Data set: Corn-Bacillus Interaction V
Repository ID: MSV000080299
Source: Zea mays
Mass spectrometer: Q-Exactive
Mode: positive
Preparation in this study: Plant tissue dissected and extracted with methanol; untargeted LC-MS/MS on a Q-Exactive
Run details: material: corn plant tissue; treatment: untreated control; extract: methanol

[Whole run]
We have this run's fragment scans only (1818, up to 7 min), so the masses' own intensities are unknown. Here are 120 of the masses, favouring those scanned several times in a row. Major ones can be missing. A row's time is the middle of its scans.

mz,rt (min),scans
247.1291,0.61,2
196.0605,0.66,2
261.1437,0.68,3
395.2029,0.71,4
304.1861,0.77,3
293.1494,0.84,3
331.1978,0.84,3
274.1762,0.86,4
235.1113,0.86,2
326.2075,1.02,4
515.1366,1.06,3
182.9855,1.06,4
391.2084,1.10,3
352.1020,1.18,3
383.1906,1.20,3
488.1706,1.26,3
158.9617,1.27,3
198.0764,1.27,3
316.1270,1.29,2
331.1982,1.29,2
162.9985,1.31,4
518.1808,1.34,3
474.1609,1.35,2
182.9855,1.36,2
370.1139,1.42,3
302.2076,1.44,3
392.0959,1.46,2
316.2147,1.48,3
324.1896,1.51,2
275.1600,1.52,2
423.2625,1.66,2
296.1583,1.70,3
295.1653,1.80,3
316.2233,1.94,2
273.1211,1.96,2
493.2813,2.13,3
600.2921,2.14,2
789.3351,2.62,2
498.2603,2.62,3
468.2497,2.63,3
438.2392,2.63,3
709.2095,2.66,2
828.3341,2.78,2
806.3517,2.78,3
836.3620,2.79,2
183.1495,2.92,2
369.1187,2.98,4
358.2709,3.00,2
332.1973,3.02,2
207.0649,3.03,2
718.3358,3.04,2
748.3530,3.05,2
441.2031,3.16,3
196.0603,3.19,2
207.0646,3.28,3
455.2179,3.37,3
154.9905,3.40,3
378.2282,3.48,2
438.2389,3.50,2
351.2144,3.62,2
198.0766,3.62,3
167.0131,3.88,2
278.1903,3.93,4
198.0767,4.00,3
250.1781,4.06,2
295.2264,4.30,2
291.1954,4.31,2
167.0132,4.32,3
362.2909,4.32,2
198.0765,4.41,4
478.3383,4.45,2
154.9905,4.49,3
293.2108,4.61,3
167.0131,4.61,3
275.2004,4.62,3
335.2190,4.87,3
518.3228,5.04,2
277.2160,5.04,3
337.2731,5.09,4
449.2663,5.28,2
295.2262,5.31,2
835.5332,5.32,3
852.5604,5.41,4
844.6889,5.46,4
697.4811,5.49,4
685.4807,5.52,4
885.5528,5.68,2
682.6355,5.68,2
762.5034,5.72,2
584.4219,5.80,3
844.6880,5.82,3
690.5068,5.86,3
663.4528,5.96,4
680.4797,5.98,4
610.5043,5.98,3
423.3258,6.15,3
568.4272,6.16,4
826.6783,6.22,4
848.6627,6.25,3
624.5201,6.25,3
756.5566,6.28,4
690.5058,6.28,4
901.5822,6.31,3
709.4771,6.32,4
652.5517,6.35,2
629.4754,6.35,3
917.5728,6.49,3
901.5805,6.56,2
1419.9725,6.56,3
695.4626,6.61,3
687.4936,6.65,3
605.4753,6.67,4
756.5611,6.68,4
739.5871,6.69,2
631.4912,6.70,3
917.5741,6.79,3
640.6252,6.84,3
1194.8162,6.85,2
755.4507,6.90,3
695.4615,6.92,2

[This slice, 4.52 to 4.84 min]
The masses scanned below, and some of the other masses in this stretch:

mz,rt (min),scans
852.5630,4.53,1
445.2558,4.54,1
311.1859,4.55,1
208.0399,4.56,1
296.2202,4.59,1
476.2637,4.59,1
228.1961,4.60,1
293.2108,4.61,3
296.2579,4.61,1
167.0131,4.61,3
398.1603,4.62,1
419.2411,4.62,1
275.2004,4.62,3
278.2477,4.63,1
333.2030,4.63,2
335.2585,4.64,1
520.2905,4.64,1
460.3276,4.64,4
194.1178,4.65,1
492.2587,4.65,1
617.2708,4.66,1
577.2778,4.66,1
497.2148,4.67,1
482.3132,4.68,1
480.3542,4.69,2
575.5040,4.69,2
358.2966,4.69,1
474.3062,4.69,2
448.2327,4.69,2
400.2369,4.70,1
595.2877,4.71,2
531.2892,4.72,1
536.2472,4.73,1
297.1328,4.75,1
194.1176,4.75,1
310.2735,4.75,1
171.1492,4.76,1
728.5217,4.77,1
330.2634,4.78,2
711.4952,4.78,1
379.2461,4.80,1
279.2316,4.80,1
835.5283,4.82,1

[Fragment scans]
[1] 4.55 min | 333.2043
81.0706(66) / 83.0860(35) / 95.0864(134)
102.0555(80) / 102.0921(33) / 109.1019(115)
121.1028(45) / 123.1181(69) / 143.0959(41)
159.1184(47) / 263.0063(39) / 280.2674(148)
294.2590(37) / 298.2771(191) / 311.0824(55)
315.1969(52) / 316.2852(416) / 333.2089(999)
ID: Fragments with one fitting formula: 109.1019 C8H13+, 102.0921 C5H12NO+, 102.0555 C4H8NO2+, 95.0864 C7H11+, 83.0860 C6H11+, 81.0706 C6H9+.

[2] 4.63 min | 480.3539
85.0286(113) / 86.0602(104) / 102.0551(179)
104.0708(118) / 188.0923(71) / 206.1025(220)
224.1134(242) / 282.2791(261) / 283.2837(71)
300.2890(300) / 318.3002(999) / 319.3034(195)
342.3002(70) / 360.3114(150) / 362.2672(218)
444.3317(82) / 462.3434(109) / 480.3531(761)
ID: Ion C24H50NO8+, likely [M+H]+ of C24H49NO8; structure open. This scan alone may not settle the call.
Fragment ions: 85.0286 C4H5O2+ | 86.0602 C4H8NO+ | 102.0551 C4H8NO2+ | 104.0708 C4H10NO2+ | 188.0923 C8H14NO4+ | 206.1025 C8H16NO5+ | 224.1134 C8H18NO6+ | 282.2791 C18H36NO+ | 300.2890 C18H38NO2+ | 318.3002 C18H40NO3+ | 342.3002 C20H40NO3+ | 360.3114 C20H42NO4+ | 362.2672 C22H36NO3+ | 444.3317 C24H46NO6+ (2 H2O lost) | 462.3434 C24H48NO7+ (H2O lost) | 480.3531 C24H50NO8+ precursor

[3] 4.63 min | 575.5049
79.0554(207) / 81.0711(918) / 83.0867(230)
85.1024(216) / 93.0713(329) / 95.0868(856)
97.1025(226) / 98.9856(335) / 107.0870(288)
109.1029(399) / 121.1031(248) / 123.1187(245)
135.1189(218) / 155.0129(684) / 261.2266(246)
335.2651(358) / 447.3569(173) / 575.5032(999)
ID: Fragments with one fitting formula: 85.1024 C6H13+, 83.0867 C6H11+, 81.0711 C6H9+, 79.0554 C6H7+.

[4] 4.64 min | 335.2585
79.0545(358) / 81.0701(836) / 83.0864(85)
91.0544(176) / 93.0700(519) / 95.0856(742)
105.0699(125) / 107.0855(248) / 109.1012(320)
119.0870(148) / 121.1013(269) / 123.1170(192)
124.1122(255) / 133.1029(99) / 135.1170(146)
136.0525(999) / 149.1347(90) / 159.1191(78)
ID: Fragments with one fitting formula: 135.1170 C10H15+, 124.1122 C8H14N+, 123.1170 C9H15+, 121.1013 C9H13+, 109.1012 C8H13+, 107.0855 C8H11+, 105.0699 C8H9+, 95.0856 C7H11+, 93.0700 C7H9+, 91.0544 C7H7+, 83.0864 C6H11+, 81.0701 C6H9+, 79.0545 C6H7+. Often a marker: 91.0544 (benzyl or tropylium); isomers are possible.

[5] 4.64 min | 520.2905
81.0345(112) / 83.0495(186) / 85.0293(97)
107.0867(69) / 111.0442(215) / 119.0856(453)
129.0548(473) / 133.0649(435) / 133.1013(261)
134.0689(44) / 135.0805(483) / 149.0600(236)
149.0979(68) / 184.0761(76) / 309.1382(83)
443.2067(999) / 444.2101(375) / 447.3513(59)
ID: Ion C28H42NO8+, likely [M+NH4]+ of C28H38O8; structure open.
Fragment ions: 81.0345 C5H5O+ | 83.0495 C5H7O+ | 85.0293 C4H5O2+ | 107.0867 C8H11+ | 111.0442 C6H7O2+ | 119.0856 C9H11+ | 129.0548 C6H9O3+ | 133.0649 C9H9O+ | 133.1013 C10H13+ | 135.0805 C9H11O+ | 149.0600 C9H9O2+ | 184.0761 C12H10NO+ | 443.2067 C25H31O7+

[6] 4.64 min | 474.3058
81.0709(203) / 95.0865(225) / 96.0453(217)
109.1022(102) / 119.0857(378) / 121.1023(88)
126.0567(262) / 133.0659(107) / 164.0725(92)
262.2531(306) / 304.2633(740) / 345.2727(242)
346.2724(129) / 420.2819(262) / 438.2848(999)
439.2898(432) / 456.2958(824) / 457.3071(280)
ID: Ion formula probably C24H44NO8+.
Fragment ions: 81.0709 C6H9+ | 95.0865 C7H11+ | 96.0453 C5H6NO+ | 109.1022 C8H13+ | 119.0857 C9H11+ | 121.1023 C9H13+ | 133.0659 C9H9O+ | 262.2531 C18H32N+ | 304.2633 C20H34NO+ | 346.2724 C22H36NO2+ | 438.2848 C24H40NO6+ (2 H2O lost) | 456.2958 C24H42NO7+ (H2O lost)

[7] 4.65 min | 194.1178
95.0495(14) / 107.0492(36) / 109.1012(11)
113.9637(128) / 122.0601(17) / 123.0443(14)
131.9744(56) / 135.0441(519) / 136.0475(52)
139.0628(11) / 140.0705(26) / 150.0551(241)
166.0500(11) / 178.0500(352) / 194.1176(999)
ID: Ion C11H16NO2+, likely [M+H]+ of C11H15NO2; structure open.
Fragment ions: 107.0492 C7H7O+ (C4H9NO lost) | 135.0441 C8H7O2+ (C3H9N lost) | 140.0705 C7H10NO2+ (C4H6 lost) | 150.0551 C8H8NO2+ (C3H8 lost) | 194.1176 C11H16NO2+ precursor

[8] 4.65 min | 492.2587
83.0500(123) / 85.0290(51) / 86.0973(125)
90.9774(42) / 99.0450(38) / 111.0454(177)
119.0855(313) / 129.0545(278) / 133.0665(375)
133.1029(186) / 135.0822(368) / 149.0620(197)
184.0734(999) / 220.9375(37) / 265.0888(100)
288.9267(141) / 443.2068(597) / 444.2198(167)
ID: Fragments with one fitting formula: 119.0855 C9H11+, 86.0973 C5H12N+, 85.0290 C4H5O2+, 83.0500 C5H7O+.

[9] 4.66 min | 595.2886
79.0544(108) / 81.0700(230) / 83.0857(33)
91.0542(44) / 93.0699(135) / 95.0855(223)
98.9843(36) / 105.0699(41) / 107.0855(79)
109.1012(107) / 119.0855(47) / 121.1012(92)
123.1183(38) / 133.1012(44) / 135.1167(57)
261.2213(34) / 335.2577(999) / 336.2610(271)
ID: Probably LPI 18:3, C27H47O12P, as [M+H]+.
Fragment ions: 79.0544 C6H7+ | 81.0700 C6H9+ | 91.0542 C7H7+ | 93.0699 C7H9+ | 95.0855 C7H11+ | 105.0699 C8H9+ | 107.0855 C8H11+ | 109.1012 C8H13+ | 119.0855 C9H11+ | 121.1012 C9H13+ | 133.1012 C10H13+ | 135.1167 C10H15+ | 335.2577 C21H35O3+

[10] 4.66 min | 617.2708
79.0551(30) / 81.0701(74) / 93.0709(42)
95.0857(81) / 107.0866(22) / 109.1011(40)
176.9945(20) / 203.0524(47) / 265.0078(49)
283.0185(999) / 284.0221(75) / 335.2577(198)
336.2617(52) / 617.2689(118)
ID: Appears at about the same time as scan 9, and the two masses fit one molecule, C27H47O12P, as [M+H]+ there and [M+Na]+ here. A weak lead: LPI 18:3, C27H47O12P, [M+Na]+.
Fragment ions: 81.0701 C6H9+ | 93.0709 C7H9+ | 95.0857 C7H11+ | 203.0524 C6H12NaO6+ | 265.0078 C6H11NaO8P+ | 283.0185 C6H13NaO9P+ | 617.2689 C27H47NaO12P+ precursor

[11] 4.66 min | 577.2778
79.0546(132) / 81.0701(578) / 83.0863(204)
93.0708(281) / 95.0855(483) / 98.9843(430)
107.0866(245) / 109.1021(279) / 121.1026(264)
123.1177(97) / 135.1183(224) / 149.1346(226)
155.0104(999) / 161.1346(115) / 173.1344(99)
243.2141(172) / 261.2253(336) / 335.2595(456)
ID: Comes out with scan 9, and together they fit one molecule, C27H47O12P, as [M+H]+ there and [M+H-H2O]+ here. The ion is then C27H46O11P+.
Fragment ions: 79.0546 C6H7+ | 81.0701 C6H9+ | 83.0863 C6H11+ | 93.0708 C7H9+ | 95.0855 C7H11+ | 98.9843 H4O4P+ | 107.0866 C8H11+ | 109.1021 C8H13+ | 123.1177 C9H15+ | 155.0104 C3H8O5P+ | 335.2595 C21H35O3+

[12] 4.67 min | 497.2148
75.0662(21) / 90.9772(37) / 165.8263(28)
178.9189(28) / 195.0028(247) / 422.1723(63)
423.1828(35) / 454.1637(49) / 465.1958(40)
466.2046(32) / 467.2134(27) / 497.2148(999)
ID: The ion is C26H34NaO8+. This scan alone may not settle the call.

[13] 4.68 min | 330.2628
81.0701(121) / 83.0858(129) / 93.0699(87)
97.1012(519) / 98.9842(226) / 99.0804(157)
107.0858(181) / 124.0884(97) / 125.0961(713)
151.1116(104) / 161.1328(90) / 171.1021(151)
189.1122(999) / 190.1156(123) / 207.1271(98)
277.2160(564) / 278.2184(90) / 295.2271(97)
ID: Ion C18H36NO4+, likely [M+NH4]+ of C18H32O4; structure open. This scan alone may not settle the call.
Fragment ions: 81.0701 C6H9+ | 83.0858 C6H11+ | 93.0699 C7H9+ | 97.1012 C7H13+ | 99.0804 C6H11O+ | 107.0858 C8H11+ | 125.0961 C8H13O+ | 151.1116 C10H15O+ | 161.1328 C12H17+ | 171.1021 C9H15O3+ | 189.1122 C9H17O4+ | 277.2160 C18H29O2+ (2 H2O + NH3 lost) | 295.2271 C18H31O3+ (H2O + NH3 lost)

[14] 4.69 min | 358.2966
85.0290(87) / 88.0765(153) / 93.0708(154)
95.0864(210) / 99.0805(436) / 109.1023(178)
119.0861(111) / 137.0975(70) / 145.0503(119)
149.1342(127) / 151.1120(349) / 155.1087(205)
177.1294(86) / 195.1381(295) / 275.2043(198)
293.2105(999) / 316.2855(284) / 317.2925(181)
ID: Ion formula probably C20H40NO4+.
Fragment ions: 85.0290 C4H5O2+ | 93.0708 C7H9+ | 95.0864 C7H11+ | 99.0805 C6H11O+ | 109.1023 C8H13+ | 119.0861 C9H11+ | 145.0503 C6H9O4+ | 151.1120 C10H15O+ | 195.1381 C12H19O2+ | 316.2855 C18H38NO3+ (C2H2O lost)

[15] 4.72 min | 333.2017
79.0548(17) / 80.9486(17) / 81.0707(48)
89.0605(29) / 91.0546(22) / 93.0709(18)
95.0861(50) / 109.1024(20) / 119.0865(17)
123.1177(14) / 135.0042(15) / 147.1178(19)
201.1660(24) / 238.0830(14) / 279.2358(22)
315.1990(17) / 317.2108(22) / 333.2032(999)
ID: A weak lead: FA 18:3;O2, C18H30O4, [M+Na]+. This scan alone may not settle the call.
Fragment ions: 79.0548 C6H7+ | 81.0707 C6H9+ | 91.0546 C7H7+ | 93.0709 C7H9+ | 95.0861 C7H11+ | 109.1024 C8H13+ | 119.0865 C9H11+ | 123.1177 C9H15+ | 135.0042 C5H4NaO3+ | 147.1178 C11H15+ | 333.2032 C18H30NaO4+ precursor

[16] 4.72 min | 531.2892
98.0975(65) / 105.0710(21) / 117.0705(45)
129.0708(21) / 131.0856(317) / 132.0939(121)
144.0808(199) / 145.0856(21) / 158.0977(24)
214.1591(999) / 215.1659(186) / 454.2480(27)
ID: Fragments with one fitting formula: 144.0808 C10H10N+, 131.0856 C10H11+, 98.0975 C6H12N+. Ranked ion formulas (unconfirmed): C29H43N2O5S+ 0.13.

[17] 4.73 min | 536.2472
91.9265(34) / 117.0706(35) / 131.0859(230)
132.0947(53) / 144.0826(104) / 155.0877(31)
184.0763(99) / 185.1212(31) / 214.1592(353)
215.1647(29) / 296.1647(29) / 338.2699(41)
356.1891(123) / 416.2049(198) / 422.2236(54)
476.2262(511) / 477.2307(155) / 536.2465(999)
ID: Mass differences fit C2H4O2 to 476.2262. Fragments with one fitting formula: 131.0859 C10H11+, 117.0706 C9H9+.

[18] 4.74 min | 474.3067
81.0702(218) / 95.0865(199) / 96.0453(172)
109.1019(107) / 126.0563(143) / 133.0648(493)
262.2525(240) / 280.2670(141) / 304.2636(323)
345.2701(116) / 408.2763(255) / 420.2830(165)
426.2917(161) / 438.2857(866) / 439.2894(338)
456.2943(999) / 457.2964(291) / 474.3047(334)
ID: Ion formula probably C24H44NO8+. This scan alone may not settle the call.
Fragment ions: 81.0702 C6H9+ | 95.0865 C7H11+ | 96.0453 C5H6NO+ | 109.1019 C8H13+ | 133.0648 C9H9O+ | 262.2525 C18H32N+ | 304.2636 C20H34NO+ | 408.2763 C23H38NO5+ | 438.2857 C24H40NO6+ (2 H2O lost) | 456.2943 C24H42NO7+ (H2O lost) | 474.3047 C24H44NO8+ precursor

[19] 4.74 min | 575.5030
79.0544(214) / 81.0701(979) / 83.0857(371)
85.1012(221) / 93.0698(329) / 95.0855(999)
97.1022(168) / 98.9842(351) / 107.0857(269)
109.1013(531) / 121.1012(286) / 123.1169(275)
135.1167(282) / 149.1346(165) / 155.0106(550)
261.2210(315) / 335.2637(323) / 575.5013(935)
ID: Fragments with one fitting formula: 135.1167 C10H15+, 123.1169 C9H15+, 121.1012 C9H13+, 109.1013 C8H13+, 107.0857 C8H11+, 97.1022 C7H13+, 95.0855 C7H11+, 93.0698 C7H9+, 85.1012 C6H13+, 83.0857 C6H11+, 81.0701 C6H9+, 79.0544 C6H7+.

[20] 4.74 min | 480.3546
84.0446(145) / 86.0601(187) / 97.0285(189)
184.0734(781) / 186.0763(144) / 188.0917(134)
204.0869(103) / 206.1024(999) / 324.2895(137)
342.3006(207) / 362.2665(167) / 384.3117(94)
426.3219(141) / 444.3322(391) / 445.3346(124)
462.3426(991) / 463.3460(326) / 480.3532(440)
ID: Mass differences fit H2O to 462.3426, 2 H2O to 444.3322, 3 H2O to 426.3219. Fragments with one fitting formula: 86.0601 C4H8NO+, 84.0446 C4H6NO+.

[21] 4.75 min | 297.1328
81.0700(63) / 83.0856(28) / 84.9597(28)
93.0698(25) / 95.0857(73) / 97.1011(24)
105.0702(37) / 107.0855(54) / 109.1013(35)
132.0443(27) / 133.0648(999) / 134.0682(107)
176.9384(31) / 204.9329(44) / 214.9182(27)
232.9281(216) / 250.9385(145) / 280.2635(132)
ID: Ion C15H21O6+, likely [M+H]+ of C15H20O6; structure open.
Fragment ions: 81.0700 C6H9+ | 95.0857 C7H11+ | 107.0855 C8H11+ | 133.0648 C9H9O+

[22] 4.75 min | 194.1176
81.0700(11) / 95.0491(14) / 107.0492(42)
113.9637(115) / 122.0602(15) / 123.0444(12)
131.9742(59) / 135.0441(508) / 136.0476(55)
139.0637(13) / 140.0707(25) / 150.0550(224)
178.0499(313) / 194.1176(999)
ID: Ion C11H16NO2+, likely [M+H]+ of C11H15NO2; structure open.
Fragment ions: 107.0492 C7H7O+ (C4H9NO lost) | 135.0441 C8H7O2+ (C3H9N lost) | 140.0707 C7H10NO2+ (C4H6 lost) | 150.0550 C8H8NO2+ (C3H8 lost) | 194.1176 C11H16NO2+ precursor

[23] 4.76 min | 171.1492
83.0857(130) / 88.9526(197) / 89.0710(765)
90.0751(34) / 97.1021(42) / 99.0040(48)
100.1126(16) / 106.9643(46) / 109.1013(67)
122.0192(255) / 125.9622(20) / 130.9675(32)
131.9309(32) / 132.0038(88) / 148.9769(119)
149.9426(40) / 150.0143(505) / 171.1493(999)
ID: Ion formula probably C9H19N2O+. This scan alone may not settle the call.

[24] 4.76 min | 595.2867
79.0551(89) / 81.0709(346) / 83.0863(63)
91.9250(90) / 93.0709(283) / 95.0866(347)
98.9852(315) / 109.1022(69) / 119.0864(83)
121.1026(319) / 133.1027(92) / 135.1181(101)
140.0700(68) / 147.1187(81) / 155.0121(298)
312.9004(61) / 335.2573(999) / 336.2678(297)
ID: A weak lead: LPI 18:3, C27H47O12P, [M+H]+.
Fragment ions: 79.0551 C6H7+ | 81.0709 C6H9+ | 83.0863 C6H11+ | 93.0709 C7H9+ | 95.0866 C7H11+ | 98.9852 H4O4P+ | 109.1022 C8H13+ | 119.0864 C9H11+ | 335.2573 C21H35O3+ | 336.2678 C21H36O3+•

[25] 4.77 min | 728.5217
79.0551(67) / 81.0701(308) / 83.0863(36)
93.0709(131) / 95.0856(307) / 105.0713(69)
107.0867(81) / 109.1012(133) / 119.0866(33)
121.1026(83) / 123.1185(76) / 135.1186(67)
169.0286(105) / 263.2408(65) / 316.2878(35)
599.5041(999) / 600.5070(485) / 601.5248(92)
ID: Likely CCCCCC=CCC=CCCCCCCCC(=O)OCC(COP(=O)(O)OC)OC(=O)CCCCCCCC=CCC=CCCCCC or a close isomer (C40H71O8P, [M+NH4]+).
Fragment ions: 79.0551 C6H7+ | 81.0701 C6H9+ | 93.0709 C7H9+ | 95.0856 C7H11+ | 107.0867 C8H11+ | 109.1012 C8H13+ | 599.5041 C39H67O4+

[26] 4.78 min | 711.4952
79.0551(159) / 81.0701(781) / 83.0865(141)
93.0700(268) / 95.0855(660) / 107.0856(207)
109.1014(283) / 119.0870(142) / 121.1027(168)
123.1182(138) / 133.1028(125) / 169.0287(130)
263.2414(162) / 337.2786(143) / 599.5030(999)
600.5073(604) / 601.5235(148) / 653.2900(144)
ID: [M+H]+ of C40H71O8P; a weak lead is CCCCCC=CCC=CCCCCCCCC(=O)OCC(COP(=O)(O)OC)OC(=O)CCCCCCCC=CCC=CCCCCC or something close to it. Class: Glycerophospholipids.
Fragment ions: 79.0551 C6H7+ | 81.0701 C6H9+ | 83.0865 C6H11+ | 93.0700 C7H9+ | 95.0855 C7H11+ | 107.0856 C8H11+ | 109.1014 C8H13+ | 599.5030 C39H67O4+ | 601.5235 C39H69O4+

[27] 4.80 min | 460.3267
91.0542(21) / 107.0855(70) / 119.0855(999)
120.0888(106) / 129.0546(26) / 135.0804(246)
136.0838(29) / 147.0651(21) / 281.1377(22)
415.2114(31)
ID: Fragments with one fitting formula: 119.0855 C9H11+, 107.0855 C8H11+.

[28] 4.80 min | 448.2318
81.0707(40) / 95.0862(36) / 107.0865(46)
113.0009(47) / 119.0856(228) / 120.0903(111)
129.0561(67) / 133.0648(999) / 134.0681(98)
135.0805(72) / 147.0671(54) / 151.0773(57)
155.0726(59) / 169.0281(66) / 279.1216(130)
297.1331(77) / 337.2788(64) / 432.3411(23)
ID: Ion C24H34NO7+, likely [M+NH4]+ of C24H30O7; structure open.
Fragment ions: 107.0865 C8H11+ | 119.0856 C9H11+ | 133.0648 C9H9O+ | 135.0805 C9H11O+ | 279.1216 C15H19O5+ | 297.1331 C15H21O6+

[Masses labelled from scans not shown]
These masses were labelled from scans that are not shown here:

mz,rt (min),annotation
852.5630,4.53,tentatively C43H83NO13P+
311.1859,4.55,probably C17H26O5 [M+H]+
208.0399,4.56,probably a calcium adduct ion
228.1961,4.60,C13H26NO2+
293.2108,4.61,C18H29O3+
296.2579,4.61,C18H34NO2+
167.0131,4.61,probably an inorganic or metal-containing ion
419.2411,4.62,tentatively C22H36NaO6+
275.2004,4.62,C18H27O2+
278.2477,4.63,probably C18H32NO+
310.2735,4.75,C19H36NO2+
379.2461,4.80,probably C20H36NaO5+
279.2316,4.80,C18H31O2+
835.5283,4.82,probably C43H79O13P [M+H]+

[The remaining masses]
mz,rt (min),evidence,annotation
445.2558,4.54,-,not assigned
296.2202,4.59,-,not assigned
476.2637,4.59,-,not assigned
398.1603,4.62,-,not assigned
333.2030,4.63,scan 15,"tentatively FA 18:3;O2, C18H30O4 [M+Na]+"
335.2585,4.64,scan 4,not assigned
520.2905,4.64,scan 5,probably C28H38O8 [M+NH4]+
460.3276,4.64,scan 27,not assigned
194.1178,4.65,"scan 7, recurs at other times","probably C11H15NO2 [M+H]+ (perhaps background, or a peak's tail)"
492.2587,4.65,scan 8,not assigned
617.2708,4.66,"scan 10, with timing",probably [M+Na]+ of the molecule that gives 595.2877 (likely LPI 18:3)
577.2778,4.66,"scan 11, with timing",probably [M+H-H2O]+ of the molecule that gives 595.2877 (likely LPI 18:3)
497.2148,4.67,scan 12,probably C26H34NaO8+
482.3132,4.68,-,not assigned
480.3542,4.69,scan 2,probably C24H49NO8 [M+H]+
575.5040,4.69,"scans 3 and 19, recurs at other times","not assigned (perhaps background, or a peak's tail)"
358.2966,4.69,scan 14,tentatively C20H40NO4+
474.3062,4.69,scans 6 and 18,tentatively C24H44NO8+
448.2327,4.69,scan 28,probably C24H30O7 [M+NH4]+
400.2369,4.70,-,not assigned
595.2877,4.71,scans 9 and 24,"likely LPI 18:3, C27H47O12P [M+H]+"
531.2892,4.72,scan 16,not assigned
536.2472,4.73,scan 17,not assigned
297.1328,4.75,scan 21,probably C15H20O6 [M+H]+
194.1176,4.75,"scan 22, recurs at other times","probably C11H15NO2 [M+H]+ (perhaps background, or a peak's tail)"
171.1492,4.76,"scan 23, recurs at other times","tentatively C9H19N2O+ (perhaps background, or a peak's tail)"
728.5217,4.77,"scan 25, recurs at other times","likely CCCCCC=CCC=CCCCCCCCC(=O)OCC(COP(=O)(O)OC)OC(=O)CCCCCCCC=CCC=CCCCCC or an isomer, C40H71O8P [M+NH4]+ (perhaps background, or a peak's tail)"
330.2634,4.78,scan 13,probably C18H32O4 [M+NH4]+
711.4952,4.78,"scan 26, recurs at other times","tentatively CCCCCC=CCC=CCCCCCCCC(=O)OCC(COP(=O)(O)OC)OC(=O)CCCCCCCC=CCC=CCCCCC or an isomer, C40H71O8P [M+H]+ (perhaps background, or a peak's tail)"

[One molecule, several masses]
- At 4.71 min, 3 masses probably come from one molecule, likely LPI 18:3 (C27H47O12P): 595.2877 [M+H]+, 617.2708 [M+Na]+ and 577.2778 [M+H-H2O]+.